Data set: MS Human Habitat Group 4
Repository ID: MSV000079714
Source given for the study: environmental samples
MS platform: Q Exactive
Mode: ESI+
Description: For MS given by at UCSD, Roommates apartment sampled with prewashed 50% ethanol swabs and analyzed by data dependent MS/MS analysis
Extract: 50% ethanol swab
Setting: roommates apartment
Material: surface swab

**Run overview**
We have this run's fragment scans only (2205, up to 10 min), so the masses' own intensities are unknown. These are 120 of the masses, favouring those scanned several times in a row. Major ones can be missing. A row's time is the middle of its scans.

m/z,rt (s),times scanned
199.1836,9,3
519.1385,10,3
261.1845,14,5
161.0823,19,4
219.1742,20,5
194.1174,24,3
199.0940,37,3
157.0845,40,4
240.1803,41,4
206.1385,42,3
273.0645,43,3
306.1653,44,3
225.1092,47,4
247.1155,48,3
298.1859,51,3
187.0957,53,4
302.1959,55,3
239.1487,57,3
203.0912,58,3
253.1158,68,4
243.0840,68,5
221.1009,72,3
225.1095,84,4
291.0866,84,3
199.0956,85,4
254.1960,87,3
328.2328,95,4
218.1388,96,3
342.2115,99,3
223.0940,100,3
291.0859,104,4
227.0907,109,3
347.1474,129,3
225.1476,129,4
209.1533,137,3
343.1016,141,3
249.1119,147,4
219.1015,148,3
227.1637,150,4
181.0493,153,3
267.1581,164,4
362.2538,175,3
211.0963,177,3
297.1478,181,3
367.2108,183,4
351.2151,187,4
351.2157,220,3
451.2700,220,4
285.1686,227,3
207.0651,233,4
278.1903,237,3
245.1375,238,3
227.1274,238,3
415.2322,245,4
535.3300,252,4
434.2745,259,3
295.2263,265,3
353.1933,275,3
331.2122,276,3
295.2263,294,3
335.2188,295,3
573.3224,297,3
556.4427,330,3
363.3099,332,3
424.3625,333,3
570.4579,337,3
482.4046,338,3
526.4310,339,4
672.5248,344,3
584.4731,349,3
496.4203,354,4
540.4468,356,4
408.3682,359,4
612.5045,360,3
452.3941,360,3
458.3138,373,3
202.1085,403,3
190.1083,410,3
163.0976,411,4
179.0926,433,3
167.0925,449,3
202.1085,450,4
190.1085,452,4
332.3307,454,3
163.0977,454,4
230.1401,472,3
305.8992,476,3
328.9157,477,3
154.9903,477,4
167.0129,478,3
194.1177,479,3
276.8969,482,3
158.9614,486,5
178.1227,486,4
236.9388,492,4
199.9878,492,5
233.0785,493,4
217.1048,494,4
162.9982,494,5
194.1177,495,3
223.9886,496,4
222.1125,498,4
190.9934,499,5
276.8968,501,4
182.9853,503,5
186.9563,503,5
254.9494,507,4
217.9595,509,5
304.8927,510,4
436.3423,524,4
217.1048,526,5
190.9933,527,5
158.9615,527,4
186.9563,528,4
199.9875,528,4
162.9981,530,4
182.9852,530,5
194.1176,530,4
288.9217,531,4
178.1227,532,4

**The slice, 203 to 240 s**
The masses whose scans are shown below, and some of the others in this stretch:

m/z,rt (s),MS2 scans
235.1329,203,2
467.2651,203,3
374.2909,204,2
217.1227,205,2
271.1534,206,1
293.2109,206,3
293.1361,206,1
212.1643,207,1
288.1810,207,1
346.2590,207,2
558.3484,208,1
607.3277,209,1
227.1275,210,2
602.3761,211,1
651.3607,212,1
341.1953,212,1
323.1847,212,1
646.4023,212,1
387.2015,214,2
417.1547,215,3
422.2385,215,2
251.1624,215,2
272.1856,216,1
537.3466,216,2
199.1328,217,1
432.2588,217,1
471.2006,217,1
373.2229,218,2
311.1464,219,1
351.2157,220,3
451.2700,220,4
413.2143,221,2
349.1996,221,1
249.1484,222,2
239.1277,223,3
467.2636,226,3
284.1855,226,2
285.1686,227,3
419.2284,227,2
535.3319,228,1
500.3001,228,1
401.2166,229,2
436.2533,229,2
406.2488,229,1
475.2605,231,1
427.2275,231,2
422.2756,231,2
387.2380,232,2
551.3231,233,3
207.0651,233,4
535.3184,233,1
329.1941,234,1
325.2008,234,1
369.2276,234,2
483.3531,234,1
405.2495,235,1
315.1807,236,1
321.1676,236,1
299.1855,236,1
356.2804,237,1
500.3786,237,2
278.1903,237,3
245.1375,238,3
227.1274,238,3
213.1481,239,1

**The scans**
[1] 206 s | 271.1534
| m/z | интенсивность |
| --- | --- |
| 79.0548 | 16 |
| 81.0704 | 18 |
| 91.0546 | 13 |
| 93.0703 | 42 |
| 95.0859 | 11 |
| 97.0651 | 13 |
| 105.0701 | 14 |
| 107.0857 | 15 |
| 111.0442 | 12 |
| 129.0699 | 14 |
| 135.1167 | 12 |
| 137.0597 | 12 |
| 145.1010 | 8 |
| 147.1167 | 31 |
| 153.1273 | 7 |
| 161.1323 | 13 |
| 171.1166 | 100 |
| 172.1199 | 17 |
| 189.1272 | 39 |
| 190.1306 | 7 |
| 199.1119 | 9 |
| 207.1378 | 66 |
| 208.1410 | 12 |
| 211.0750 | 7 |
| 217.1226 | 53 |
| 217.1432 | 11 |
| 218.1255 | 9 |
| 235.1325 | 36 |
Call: Ion C14H23O5+, likely [M+H]+ of C14H22O5; structure open. Estimated probability 0.94.
Peaks: 79.0548 C6H7+; 81.0704 C6H9+; 91.0546 C7H7+; 93.0703 C7H9+; 95.0859 C7H11+; 97.0651 C6H9O+; 105.0701 C8H9+; 107.0857 C8H11+; 111.0442 C6H7O2+; 129.0699 C10H9+; 135.1167 C10H15+; 137.0597 C8H9O2+; 145.1010 C11H13+; 147.1167 C11H15+; 153.1273 C10H17O+; 161.1323 C12H17+; 171.1166 C13H15+; 189.1272 C13H17O+; 199.1119 C14H15O+; 207.1378 C13H19O2+; 217.1226 C14H17O2+; 217.1432 C11H21O4+; 235.1325 C14H19O3+

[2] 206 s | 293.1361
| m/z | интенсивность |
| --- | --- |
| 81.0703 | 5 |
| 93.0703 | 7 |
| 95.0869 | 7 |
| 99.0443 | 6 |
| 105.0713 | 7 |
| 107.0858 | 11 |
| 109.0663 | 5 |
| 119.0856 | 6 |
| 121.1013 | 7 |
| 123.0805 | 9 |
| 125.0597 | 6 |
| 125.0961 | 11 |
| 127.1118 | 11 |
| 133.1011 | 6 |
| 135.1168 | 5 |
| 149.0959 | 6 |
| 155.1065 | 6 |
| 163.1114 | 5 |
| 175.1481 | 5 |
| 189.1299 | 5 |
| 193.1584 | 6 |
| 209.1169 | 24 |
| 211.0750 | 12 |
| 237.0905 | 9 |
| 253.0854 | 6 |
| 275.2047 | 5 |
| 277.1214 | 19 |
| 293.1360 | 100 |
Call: Elutes with scan 1, and together they fit one molecule, C14H22O5, as [M+H]+ there and [M+Na]+ here. The ion is then C14H22NaO5+.
Peaks: 81.0703 C6H9+; 93.0703 C7H9+; 99.0443 C5H7O2+; 107.0858 C8H11+; 119.0856 C9H11+; 121.1013 C9H13+; 123.0805 C8H11O+; 125.0597 C7H9O2+; 127.1118 C8H15O+; 135.1168 C10H15+; 149.0959 C10H13O+; 155.1065 C9H15O2+; 163.1114 C11H15O+; 175.1481 C13H19+; 209.1169 C12H17O3+; 293.1360 precursor

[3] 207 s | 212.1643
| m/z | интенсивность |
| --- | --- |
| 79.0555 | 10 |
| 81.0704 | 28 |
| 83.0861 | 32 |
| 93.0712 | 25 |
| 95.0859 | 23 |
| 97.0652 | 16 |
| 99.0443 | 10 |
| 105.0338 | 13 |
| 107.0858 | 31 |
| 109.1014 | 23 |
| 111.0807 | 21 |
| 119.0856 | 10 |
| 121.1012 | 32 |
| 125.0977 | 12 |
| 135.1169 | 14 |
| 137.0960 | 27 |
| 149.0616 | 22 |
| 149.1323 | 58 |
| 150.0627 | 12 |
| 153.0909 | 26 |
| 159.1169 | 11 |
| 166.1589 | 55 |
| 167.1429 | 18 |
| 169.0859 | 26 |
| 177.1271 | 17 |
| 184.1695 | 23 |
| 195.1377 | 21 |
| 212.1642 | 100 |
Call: Composition C12H22NO2+; not identified further. Estimated probability 1.00.
Peaks: 81.0704 C6H9+; 83.0861 C6H11+; 95.0859 C7H11+; 97.0652 C6H9O+; 99.0443 C5H7O2+; 105.0338 C7H5O+; 107.0858 C8H11+; 109.1014 C8H13+; 111.0807 C7H11O+; 119.0856 C9H11+; 121.1012 C9H13+; 135.1169 C10H15+; 137.0960 C9H13O+; 149.1323 C11H17+; 153.0909 C9H13O2+; 159.1169 C12H15+; 166.1589 C11H20N+; 167.1429 C11H19O+; 177.1271 C12H17O+; 184.1695 C11H22NO+; 195.1377 C12H19O2+; 212.1642 precursor

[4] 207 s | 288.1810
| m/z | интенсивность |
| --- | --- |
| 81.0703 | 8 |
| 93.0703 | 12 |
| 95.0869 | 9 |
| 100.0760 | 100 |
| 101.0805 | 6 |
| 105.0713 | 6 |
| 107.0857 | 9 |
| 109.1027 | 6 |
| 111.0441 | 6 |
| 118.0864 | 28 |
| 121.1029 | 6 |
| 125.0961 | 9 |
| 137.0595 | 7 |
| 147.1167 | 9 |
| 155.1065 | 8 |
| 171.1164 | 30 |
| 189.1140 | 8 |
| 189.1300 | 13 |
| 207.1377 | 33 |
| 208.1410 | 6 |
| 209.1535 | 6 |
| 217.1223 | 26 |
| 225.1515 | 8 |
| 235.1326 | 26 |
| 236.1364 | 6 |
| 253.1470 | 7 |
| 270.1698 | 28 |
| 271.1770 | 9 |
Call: Appears at about the same time as scan 1, and together they fit one molecule, C14H22O5, as [M+H]+ there and [M+NH4]+ here. So this ion is probably C14H26NO5+.
Peaks: 81.0703 C6H9+; 93.0703 C7H9+; 100.0760 C5H10NO+; 107.0857 C8H11+; 111.0441 C6H7O2+; 118.0864 C5H12NO2+; 137.0595 C8H9O2+; 147.1167 C11H15+; 155.1065 C9H15O2+; 171.1164 C13H15+; 207.1377 C13H19O2+; 209.1535 C13H21O2+; 217.1223 C14H17O2+; 235.1326 C14H19O3+; 270.1698 C14H24NO4+

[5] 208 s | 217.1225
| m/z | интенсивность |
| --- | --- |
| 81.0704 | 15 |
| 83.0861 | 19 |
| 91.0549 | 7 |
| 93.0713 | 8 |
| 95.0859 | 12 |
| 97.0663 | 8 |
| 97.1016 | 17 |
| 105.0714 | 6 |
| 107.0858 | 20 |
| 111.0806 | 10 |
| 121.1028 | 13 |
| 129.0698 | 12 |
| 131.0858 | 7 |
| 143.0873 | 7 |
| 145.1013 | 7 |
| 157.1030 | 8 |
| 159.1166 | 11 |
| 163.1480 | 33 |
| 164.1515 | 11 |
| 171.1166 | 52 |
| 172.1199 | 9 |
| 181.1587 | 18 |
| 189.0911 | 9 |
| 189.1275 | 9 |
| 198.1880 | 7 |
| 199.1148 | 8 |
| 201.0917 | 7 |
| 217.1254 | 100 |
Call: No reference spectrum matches. Formula: undetermined. Mass differences fit CO to 189.1275, C2H4 to 189.0911, CH2O2 to 171.1166, C2H4O2 to 157.1030. Fragments with one fitting formula: 171.1166 C13H15+, 159.1166 C12H15+, 145.1013 C11H13+, 131.0858 C10H11+, 129.0698 C10H9+, 111.0806 C7H11O+, 107.0858 C8H11+, 97.1016 C7H13+, 95.0859 C7H11+, 91.0549 C7H7+, 83.0861 C6H11+, 81.0704 C6H9+.

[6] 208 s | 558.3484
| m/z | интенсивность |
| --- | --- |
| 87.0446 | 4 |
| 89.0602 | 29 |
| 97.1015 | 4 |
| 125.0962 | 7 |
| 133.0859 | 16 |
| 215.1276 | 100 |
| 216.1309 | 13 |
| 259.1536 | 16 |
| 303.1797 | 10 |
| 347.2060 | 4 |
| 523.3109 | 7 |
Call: Ion C25H52NO12+, likely [M+NH4]+ of C25H48O12; structure open. Estimated probability 0.93.
Ranked candidates for C25H48O12 [M+NH4]+: 0.09 O=C(O)CCCCCCCC(=O)OCCOCCOCCOCCOCCOCCOCCOCCO (in silico); 0.04 O=C(CCCCCCCC(=O)OCCOCCOCCOCCO)OCCOCCOCCOCCO (in silico); 0.87 other
Peaks: 87.0446 C4H7O2+; 89.0602 C4H9O2+; 97.1015 C7H13+; 215.1276 C11H19O4+; 259.1536 C13H23O5+; 303.1797 C15H27O6+; 523.3109 C25H47O11+

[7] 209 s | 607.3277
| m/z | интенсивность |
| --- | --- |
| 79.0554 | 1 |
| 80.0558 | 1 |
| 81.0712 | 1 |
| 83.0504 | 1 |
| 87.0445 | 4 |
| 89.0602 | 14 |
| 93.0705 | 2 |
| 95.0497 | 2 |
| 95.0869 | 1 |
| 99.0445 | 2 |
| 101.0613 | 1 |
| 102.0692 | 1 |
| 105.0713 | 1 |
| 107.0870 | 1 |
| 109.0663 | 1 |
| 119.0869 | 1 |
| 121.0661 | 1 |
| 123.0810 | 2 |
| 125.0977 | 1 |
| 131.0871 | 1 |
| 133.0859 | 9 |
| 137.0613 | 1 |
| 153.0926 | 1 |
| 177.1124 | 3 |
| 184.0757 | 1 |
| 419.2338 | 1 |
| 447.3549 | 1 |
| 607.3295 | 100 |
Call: Ion C27H52NaO13+, likely [M+Na]+ of C27H52O13; structure open. Another ion of the same compound would help confirm this. Estimated probability 0.89.
Peaks: 87.0445 C4H7O2+; 89.0602 C4H9O2+; 93.0705 C7H9+; 95.0497 C6H7O+; 99.0445 C5H7O2+; 123.0810 C8H11O+; 177.1124 C8H17O4+; 607.3295 precursor

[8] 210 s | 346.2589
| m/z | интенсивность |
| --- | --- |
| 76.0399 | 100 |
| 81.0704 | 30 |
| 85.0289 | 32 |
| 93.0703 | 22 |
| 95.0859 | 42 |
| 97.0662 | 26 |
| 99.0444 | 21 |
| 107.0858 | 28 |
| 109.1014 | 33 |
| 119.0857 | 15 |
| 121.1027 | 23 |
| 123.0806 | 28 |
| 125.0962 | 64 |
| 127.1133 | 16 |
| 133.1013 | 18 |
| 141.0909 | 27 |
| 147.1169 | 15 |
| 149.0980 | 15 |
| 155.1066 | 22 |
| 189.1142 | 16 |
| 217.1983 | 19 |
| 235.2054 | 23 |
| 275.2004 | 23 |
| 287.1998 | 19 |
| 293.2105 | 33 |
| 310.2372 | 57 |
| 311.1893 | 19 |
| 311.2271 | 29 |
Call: Ion C18H36NO5+, likely [M+H]+ of C18H35NO5; structure open. Estimated probability 0.96. Class: Carboxylic acids and derivatives.
Peaks: 76.0399 C2H6NO2+; 81.0704 C6H9+; 85.0289 C4H5O2+; 93.0703 C7H9+; 95.0859 C7H11+; 99.0444 C5H7O2+; 107.0858 C8H11+; 109.1014 C8H13+; 119.0857 C9H11+; 123.0806 C8H11O+; 141.0909 C8H13O2+; 147.1169 C11H15+; 155.1066 C9H15O2+; 189.1142 C12H15NO+•; 235.2054 C16H27O+; 275.2004 C18H27O2+; 293.2105 C18H29O3+; 310.2372 C18H32NO3+

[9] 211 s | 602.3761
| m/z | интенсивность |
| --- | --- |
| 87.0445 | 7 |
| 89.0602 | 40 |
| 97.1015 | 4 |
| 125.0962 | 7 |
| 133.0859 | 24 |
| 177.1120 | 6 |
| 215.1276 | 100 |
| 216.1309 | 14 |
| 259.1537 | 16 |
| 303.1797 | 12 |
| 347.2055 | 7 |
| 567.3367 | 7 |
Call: Ion C27H56NO13+, likely [M+NH4]+ of C27H52O13; structure open. Estimated probability 0.96.
Ranked candidates for C27H52O13 [M+NH4]+: 0.15 O=C(O)CCCCCCCC(=O)OCCOCCOCCOCCOCCOCCOCCOCCOCCO (in silico); 0.07 O=C(CCCCCCCC(=O)OCCOCCOCCOCCOCCO)OCCOCCOCCOCCO (in silico); 0.78 other
Peaks: 87.0445 C4H7O2+; 89.0602 C4H9O2+; 97.1015 C7H13+; 177.1120 C8H17O4+; 215.1276 C11H19O4+; 259.1537 C13H23O5+; 303.1797 C15H27O6+; 567.3367 C27H51O12+

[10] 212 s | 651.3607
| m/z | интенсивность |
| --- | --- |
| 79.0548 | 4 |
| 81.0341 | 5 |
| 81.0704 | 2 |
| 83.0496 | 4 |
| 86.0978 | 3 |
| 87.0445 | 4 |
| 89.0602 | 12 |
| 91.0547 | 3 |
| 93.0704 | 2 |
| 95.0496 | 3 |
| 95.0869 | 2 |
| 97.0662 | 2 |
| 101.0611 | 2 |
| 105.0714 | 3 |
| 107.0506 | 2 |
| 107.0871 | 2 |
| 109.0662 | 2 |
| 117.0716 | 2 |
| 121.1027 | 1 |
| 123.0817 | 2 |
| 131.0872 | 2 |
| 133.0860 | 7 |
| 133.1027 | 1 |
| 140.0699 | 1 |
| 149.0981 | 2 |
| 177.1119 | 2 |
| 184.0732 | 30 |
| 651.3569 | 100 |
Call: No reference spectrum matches. Formula: undetermined. Fragments with one fitting formula: 95.0496 C6H7O+, 93.0704 C7H9+, 91.0547 C7H7+, 89.0602 C4H9O2+, 87.0445 C4H7O2+, 83.0496 C5H7O+, 81.0704 C6H9+, 81.0341 C5H5O+, 79.0548 C6H7+. Possible markers: 89.0602 (polyethylene glycol unit).

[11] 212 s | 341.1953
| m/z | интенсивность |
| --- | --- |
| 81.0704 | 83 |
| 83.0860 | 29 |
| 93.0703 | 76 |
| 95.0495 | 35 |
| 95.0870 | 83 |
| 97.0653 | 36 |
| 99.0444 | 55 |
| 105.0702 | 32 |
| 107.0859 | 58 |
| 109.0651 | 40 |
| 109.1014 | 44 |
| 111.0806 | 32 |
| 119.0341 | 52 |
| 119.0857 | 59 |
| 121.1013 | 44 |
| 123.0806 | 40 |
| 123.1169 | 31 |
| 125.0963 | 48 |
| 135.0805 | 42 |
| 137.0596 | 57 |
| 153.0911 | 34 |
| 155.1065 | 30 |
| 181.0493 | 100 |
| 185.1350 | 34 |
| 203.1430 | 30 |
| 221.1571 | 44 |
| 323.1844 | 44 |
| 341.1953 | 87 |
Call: Composition C18H29O6+; not identified further. Estimated probability 0.99.
Peaks: 81.0704 C6H9+; 83.0860 C6H11+; 93.0703 C7H9+; 95.0495 C6H7O+; 97.0653 C6H9O+; 99.0444 C5H7O2+; 105.0702 C8H9+; 107.0859 C8H11+; 109.0651 C7H9O+; 109.1014 C8H13+; 111.0806 C7H11O+; 119.0341 C4H7O4+; 119.0857 C9H11+; 121.1013 C9H13+; 123.0806 C8H11O+; 123.1169 C9H15+; 135.0805 C9H11O+; 137.0596 C8H9O2+; 153.0911 C9H13O2+; 155.1065 C9H15O2+; 181.0493 C9H9O4+; 203.1430 C14H19O+; 323.1844 C18H27O5+; 341.1953 precursor

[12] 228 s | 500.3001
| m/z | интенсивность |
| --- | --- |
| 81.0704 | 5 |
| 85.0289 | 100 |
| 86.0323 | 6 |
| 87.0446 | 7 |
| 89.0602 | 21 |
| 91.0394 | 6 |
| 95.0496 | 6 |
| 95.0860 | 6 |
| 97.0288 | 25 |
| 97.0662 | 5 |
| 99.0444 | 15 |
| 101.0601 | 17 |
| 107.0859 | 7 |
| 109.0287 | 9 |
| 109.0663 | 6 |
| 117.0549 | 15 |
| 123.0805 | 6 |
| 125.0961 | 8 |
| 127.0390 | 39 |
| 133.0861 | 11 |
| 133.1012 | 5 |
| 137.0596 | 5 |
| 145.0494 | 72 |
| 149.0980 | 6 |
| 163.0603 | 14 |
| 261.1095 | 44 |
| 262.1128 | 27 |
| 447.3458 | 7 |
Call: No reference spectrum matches. Candidate ion formulas, none certain: C22H47NO9P+, score 0.14. Fragments with one fitting formula: 127.0390 C6H7O3+, 123.0805 C8H11O+, 117.0549 C5H9O3+, 109.0287 C6H5O2+, 107.0859 C8H11+, 101.0601 C5H9O2+, 99.0444 C5H7O2+, 97.0288 C5H5O2+, 95.0860 C7H11+, 95.0496 C6H7O+, 91.0394 C3H7O3+, 89.0602 C4H9O2+, 87.0446 C4H7O2+, 85.0289 C4H5O2+. Possible markers: 89.0602 (polyethylene glycol unit).

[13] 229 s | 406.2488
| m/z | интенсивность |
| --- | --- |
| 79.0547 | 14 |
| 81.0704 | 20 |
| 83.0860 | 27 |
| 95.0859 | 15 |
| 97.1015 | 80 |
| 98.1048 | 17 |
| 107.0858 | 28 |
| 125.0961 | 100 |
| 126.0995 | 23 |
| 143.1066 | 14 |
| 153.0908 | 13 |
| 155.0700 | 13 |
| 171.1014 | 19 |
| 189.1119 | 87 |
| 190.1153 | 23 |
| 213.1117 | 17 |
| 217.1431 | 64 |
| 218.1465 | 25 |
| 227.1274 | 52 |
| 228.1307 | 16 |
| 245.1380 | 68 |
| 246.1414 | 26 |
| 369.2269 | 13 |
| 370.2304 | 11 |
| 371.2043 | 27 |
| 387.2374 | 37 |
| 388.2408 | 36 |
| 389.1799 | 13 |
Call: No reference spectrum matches. Formula: undetermined. Fragments with one fitting formula: 107.0858 C8H11+, 97.1015 C7H13+, 95.0859 C7H11+, 83.0860 C6H11+, 81.0704 C6H9+, 79.0547 C6H7+.

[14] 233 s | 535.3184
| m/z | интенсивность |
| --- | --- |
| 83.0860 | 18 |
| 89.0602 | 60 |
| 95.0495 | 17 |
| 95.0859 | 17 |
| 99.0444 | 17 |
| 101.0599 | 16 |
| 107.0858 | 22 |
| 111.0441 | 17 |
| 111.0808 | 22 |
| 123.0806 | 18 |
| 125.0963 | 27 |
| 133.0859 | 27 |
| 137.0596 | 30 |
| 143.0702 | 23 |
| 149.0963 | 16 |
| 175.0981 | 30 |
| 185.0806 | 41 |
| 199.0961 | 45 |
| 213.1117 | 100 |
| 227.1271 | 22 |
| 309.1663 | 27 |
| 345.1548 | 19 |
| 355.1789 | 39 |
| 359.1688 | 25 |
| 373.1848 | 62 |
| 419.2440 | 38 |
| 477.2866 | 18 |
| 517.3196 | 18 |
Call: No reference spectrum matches. Formula: undetermined. Fragments with one fitting formula: 149.0963 C10H13O+, 123.0806 C8H11O+, 111.0808 C7H11O+, 111.0441 C6H7O2+, 107.0858 C8H11+, 101.0599 C5H9O2+, 99.0444 C5H7O2+, 95.0859 C7H11+, 95.0495 C6H7O+, 89.0602 C4H9O2+, 83.0860 C6H11+. Possible markers: 89.0602 (polyethylene glycol unit).

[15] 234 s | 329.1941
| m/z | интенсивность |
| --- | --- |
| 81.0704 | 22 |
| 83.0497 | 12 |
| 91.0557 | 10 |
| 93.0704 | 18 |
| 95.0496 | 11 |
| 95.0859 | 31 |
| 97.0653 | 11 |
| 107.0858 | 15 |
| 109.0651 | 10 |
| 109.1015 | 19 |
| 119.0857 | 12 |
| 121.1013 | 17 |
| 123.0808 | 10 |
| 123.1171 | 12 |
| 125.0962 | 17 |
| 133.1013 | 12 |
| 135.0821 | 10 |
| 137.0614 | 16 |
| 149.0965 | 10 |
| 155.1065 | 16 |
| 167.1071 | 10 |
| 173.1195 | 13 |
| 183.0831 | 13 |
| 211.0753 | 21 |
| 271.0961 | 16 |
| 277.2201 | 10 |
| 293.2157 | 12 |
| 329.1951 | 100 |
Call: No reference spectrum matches. Formula: undetermined. Fragments with one fitting formula: 149.0965 C10H13O+, 123.1171 C9H15+, 123.0808 C8H11O+, 121.1013 C9H13+, 119.0857 C9H11+, 109.1015 C8H13+, 109.0651 C7H9O+, 107.0858 C8H11+, 97.0653 C6H9O+, 95.0859 C7H11+, 95.0496 C6H7O+, 93.0704 C7H9+, 83.0497 C5H7O+, 81.0704 C6H9+.

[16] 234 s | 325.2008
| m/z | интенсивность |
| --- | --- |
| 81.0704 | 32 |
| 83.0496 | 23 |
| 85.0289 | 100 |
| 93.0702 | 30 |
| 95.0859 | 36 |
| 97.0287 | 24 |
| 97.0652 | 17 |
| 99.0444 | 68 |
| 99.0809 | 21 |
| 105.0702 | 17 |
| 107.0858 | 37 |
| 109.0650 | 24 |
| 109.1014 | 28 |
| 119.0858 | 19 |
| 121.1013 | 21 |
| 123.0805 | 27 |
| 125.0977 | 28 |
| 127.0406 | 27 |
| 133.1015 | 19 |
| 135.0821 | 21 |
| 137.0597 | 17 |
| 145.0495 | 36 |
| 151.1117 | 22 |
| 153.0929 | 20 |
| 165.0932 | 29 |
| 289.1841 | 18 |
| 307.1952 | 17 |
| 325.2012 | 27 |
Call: Ion C18H29O5+, likely [M+H]+ of C18H28O5; structure open. Estimated probability 0.85.
Ranked candidates for C18H28O5 [M+H]+: 0.09 Hymeglusin, CC(=CC(=O)O)C=C(C)CC(C)CCCCC1OC(=O)C1CO; 0.05 CC12CC3OCCCC3OC1CC1OC3CCCOC3CC1O2; 0.86 other
Peaks: 81.0704 C6H9+; 83.0496 C5H7O+; 85.0289 C4H5O2+; 93.0702 C7H9+; 95.0859 C7H11+; 97.0287 C5H5O2+; 97.0652 C6H9O+; 99.0444 C5H7O2+; 99.0809 C6H11O+; 105.0702 C8H9+; 107.0858 C8H11+; 109.0650 C7H9O+; 109.1014 C8H13+; 119.0858 C9H11+; 121.1013 C9H13+; 123.0805 C8H11O+; 137.0597 C8H9O2+; 145.0495 C6H9O4+; 151.1117 C10H15O+; 325.2012 precursor

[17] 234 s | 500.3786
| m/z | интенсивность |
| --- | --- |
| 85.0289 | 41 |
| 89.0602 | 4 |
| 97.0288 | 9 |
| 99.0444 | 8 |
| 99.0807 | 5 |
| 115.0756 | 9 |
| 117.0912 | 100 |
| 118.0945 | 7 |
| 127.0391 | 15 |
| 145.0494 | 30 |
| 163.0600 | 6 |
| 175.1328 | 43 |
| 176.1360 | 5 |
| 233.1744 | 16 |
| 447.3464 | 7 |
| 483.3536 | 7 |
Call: [M+NH4]+ of C24H50O9; a weak lead is PPG (8), CC(O)COC(C)COC(C)COC(C)COC(C)COC(C)COC(C)COC(C)CO or something close to it. Estimated probability 0.55. Class: Organooxygen compounds.
Ranked candidates for C24H50O9 [M+NH4]+: 0.18 PPG (8), CC(O)COC(C)COC(C)COC(C)COC(C)COC(C)COC(C)COC(C)CO; 0.04 OCCCOCCCOCCCOCCCOCCCOCCCOCCCOCCCO; 0.78 other
Peaks: 85.0289 C4H5O2+; 89.0602 C4H9O2+; 97.0288 C5H5O2+; 99.0444 C5H7O2+; 99.0807 C6H11O+; 115.0756 C6H11O2+; 117.0912 C6H13O2+; 127.0391 C6H7O3+; 145.0494 C6H9O4+; 163.0600 C6H11O5+; 175.1328 C9H19O3+; 233.1744 C12H25O4+; 483.3536 C24H51O9+

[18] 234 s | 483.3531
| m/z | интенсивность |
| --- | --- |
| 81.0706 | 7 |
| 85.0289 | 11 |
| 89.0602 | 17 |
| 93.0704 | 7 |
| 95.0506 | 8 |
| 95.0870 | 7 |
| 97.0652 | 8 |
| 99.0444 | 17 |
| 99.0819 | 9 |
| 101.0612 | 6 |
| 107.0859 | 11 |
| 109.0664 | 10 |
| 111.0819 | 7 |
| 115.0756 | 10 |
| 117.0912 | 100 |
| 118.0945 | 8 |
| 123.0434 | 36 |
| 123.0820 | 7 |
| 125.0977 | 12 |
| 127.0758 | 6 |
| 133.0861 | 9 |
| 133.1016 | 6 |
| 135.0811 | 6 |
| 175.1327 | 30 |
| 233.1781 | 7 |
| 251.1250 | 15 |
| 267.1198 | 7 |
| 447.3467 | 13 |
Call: Comes out with scan 17, and together they fit one molecule, C24H50O9, as [M+NH4]+ there and [M+H]+ here. Tentatively PPG (8), CC(O)COC(C)COC(C)COC(C)COC(C)COC(C)COC(C)COC(C)CO (C24H50O9, [M+H]+). This scan alone may not settle the call. Estimated probability 0.57.
Ranked candidates for C24H50O9 [M+H]+: 0.57 PPG (8), CC(O)COC(C)COC(C)COC(C)COC(C)COC(C)COC(C)COC(C)CO; 0.03 OCCCOCCCOCCCOCCCOCCCOCCCOCCCOCCCO; 0.40 other
Peaks: 81.0706 C6H9+; 85.0289 C4H5O2+; 89.0602 C4H9O2+; 93.0704 C7H9+; 97.0652 C6H9O+; 99.0444 C5H7O2+; 107.0859 C8H11+; 115.0756 C6H11O2+; 117.0912 C6H13O2+; 123.0434 C7H7O2+; 127.0758 C7H11O2+; 135.0811 C9H11O+; 175.1327 C9H19O3+

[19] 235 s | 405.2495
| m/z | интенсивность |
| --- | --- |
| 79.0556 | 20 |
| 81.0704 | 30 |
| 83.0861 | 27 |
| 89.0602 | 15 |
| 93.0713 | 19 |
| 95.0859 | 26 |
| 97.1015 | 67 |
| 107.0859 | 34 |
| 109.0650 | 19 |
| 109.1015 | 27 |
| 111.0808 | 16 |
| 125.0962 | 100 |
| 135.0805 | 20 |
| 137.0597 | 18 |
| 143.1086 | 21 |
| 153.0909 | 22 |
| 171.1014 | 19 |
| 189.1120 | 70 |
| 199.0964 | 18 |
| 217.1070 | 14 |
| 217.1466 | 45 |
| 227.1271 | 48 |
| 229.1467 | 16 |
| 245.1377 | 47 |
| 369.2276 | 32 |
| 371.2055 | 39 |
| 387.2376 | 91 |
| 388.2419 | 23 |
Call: Tentative composition C20H37O8+.
Peaks: 81.0704 C6H9+; 83.0861 C6H11+; 89.0602 C4H9O2+; 95.0859 C7H11+; 97.1015 C7H13+; 107.0859 C8H11+; 109.0650 C7H9O+; 109.1015 C8H13+; 111.0808 C7H11O+; 135.0805 C9H11O+; 137.0597 C8H9O2+; 153.0909 C9H13O2+; 171.1014 C9H15O3+; 189.1120 C9H17O4+; 199.0964 C10H15O4+; 217.1070 C10H17O5+; 227.1271 C12H19O4+; 245.1377 C12H21O5+; 369.2276 C20H33O6+; 371.2055 C19H31O7+; 387.2376 C20H35O7+

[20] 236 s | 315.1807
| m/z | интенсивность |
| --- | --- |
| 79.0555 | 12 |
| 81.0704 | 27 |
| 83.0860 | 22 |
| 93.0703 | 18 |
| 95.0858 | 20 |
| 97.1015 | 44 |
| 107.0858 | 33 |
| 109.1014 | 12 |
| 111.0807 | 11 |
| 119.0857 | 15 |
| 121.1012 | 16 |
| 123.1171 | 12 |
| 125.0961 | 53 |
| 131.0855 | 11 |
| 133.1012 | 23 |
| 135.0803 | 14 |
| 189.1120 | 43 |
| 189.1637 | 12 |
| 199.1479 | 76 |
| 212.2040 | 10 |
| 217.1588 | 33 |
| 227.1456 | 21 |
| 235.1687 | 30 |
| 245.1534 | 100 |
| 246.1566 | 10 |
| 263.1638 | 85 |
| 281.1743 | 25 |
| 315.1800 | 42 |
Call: Ion C16H27O6+, likely [M+H]+ of C16H26O6; structure open. Estimated probability 0.75.
Peaks: 81.0704 C6H9+; 83.0860 C6H11+; 93.0703 C7H9+; 95.0858 C7H11+; 97.1015 C7H13+; 107.0858 C8H11+; 109.1014 C8H13+; 111.0807 C7H11O+; 119.0857 C9H11+; 121.1012 C9H13+; 123.1171 C9H15+; 131.0855 C10H11+; 135.0803 C9H11O+; 189.1120 C9H17O4+; 189.1637 C14H21+; 199.1479 C15H19+; 217.1588 C15H21O+; 235.1687 C15H23O2+; 315.1800 precursor

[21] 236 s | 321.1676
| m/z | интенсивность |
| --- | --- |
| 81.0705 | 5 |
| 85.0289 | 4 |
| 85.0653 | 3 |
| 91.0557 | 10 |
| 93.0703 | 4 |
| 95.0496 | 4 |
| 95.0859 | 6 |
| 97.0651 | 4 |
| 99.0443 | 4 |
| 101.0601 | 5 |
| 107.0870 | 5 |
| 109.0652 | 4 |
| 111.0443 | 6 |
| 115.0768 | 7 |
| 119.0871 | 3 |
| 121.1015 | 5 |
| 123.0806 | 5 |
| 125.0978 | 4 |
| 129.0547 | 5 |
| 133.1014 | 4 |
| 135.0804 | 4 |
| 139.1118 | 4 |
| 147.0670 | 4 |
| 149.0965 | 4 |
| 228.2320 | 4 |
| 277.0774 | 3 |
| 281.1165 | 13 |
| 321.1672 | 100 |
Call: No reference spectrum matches. Formula: undetermined. Fragments with one fitting formula: 149.0965 C10H13O+, 129.0547 C6H9O3+, 123.0806 C8H11O+, 121.1015 C9H13+, 111.0443 C6H7O2+, 109.0652 C7H9O+, 101.0601 C5H9O2+, 99.0443 C5H7O2+, 97.0651 C6H9O+, 95.0859 C7H11+, 95.0496 C6H7O+, 93.0703 C7H9+, 85.0653 C5H9O+, 85.0289 C4H5O2+, 81.0705 C6H9+.

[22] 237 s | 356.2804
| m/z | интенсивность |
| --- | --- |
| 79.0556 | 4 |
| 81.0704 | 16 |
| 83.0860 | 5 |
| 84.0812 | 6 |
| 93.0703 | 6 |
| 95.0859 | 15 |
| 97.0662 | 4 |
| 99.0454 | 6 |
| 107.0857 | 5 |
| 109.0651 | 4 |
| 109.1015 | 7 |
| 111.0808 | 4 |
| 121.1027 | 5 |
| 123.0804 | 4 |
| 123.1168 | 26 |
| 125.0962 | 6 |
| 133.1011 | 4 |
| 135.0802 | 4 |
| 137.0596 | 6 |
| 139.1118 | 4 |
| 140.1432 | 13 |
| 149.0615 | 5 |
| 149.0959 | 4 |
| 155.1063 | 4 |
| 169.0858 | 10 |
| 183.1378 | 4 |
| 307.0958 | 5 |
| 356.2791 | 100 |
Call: Ion C20H38NO4+, likely [M+H]+ of C20H37NO4; structure open. Estimated probability 0.87. Class: Fatty Acyls. This scan alone may not settle the call.
Ranked candidates for C20H37NO4 [M+H]+: 0.16 COC(=O)CCCCCCCCC(=O)OC1CC(C)(C)NC(C)(C)C1 (in silico); 0.84 other
Peaks: 81.0704 C6H9+; 83.0860 C6H11+; 84.0812 C5H10N+; 93.0703 C7H9+; 95.0859 C7H11+; 107.0857 C8H11+; 109.0651 C7H9O+; 109.1015 C8H13+; 111.0808 C7H11O+; 123.0804 C8H11O+; 123.1168 C9H15+; 135.0802 C9H11O+; 137.0596 C8H9O2+; 139.1118 C9H15O+; 140.1432 C9H18N+; 149.0959 C10H13O+; 155.1063 C9H15O2+; 169.0858 C9H13O3+; 183.1378 C11H19O2+; 356.2791 precursor

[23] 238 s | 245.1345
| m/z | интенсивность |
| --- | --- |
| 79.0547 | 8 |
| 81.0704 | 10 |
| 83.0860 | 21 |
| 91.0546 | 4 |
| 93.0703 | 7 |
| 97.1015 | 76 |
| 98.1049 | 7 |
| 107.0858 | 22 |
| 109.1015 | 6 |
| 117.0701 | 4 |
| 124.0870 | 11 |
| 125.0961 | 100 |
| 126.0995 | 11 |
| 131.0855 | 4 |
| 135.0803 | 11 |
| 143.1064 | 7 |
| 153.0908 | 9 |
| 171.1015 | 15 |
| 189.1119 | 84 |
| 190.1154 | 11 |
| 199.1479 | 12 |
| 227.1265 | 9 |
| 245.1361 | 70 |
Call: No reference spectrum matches. Candidate ion formulas, none certain: C10H22NaO5+, score 0.12. Fragments with one fitting formula: 109.1015 C8H13+, 107.0858 C8H11+, 93.0703 C7H9+, 83.0860 C6H11+, 81.0704 C6H9+, 79.0547 C6H7+.

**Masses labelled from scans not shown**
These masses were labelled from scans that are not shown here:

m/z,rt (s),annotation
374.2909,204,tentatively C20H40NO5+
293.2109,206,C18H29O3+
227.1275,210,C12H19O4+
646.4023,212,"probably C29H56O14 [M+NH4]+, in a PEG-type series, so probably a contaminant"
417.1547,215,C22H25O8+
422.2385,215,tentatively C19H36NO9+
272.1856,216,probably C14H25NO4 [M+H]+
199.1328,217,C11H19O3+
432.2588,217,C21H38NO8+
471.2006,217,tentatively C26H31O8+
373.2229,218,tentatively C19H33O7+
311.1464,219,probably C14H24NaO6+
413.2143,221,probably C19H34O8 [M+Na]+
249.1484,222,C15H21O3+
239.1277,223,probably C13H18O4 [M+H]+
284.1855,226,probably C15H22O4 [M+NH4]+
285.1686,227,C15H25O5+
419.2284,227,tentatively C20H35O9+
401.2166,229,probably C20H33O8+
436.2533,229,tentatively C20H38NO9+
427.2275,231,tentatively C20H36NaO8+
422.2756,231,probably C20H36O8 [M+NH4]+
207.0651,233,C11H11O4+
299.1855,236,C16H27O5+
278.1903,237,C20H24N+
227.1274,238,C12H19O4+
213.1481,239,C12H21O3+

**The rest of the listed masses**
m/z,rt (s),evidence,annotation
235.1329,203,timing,probably [M+H-2H2O]+ of the molecule that gives 271.1534 (C14H22O5)
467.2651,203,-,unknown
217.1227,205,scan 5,unknown
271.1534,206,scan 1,probably C14H22O5 [M+H]+
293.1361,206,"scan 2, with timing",probably [M+Na]+ of the molecule that gives 271.1534 (C14H22O5)
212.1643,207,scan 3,C12H22NO2+
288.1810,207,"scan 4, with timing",probably [M+NH4]+ of the molecule that gives 271.1534 (C14H22O5)
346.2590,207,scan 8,probably C18H35NO5 [M+H]+
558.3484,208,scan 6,"probably C25H48O12 [M+NH4]+, in a PEG-type series, so probably a contaminant"
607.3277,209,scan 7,probably C27H52O13 [M+Na]+
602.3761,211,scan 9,"probably C27H52O13 [M+NH4]+, in a PEG-type series, so probably a contaminant"
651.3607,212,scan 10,unknown
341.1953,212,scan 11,C18H29O6+
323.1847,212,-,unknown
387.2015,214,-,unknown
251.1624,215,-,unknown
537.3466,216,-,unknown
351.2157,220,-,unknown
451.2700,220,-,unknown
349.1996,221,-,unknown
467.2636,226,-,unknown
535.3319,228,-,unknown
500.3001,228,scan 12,unknown
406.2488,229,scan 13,unknown
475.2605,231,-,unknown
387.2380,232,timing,probably [M+H-H2O]+ of the molecule that gives 422.2756 (C20H36O8)
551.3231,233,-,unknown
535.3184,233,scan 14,unknown
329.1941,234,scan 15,unknown
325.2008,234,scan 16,probably C18H28O5 [M+H]+
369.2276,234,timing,probably [M+H-2H2O]+ of the molecule that gives 422.2756 (C20H36O8)
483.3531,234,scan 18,"tentatively PPG (8), C24H50O9 [M+H]+, usually a lab contaminant"
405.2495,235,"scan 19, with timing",probably [M+H]+ of the molecule that gives 422.2756 (C20H36O8)
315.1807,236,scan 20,probably C16H26O6 [M+H]+
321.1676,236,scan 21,unknown
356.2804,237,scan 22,probably C20H37NO4 [M+H]+
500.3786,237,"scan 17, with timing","probably [M+NH4]+ of the molecule that gives 483.3531 (tentatively PPG (8)), usually a lab contaminant"
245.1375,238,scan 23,unknown

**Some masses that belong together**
- At 206 s, 4 masses probably come from one molecule, C14H22O5: 271.1534 [M+H]+, 293.1361 [M+Na]+, 288.1810 [M+NH4]+ and 235.1329 [M+H-2H2O]+.
- At 231 s, 4 masses probably come from one molecule, C20H36O8: 422.2756 [M+NH4]+, 405.2495 [M+H]+, 387.2380 [M+H-H2O]+ and 369.2276 [M+H-2H2O]+.
- At 234 s, 2 masses probably come from one molecule, tentatively PPG (8) (C24H50O9), usually a lab contaminant: 483.3531 [M+H]+ and 500.3786 [M+NH4]+.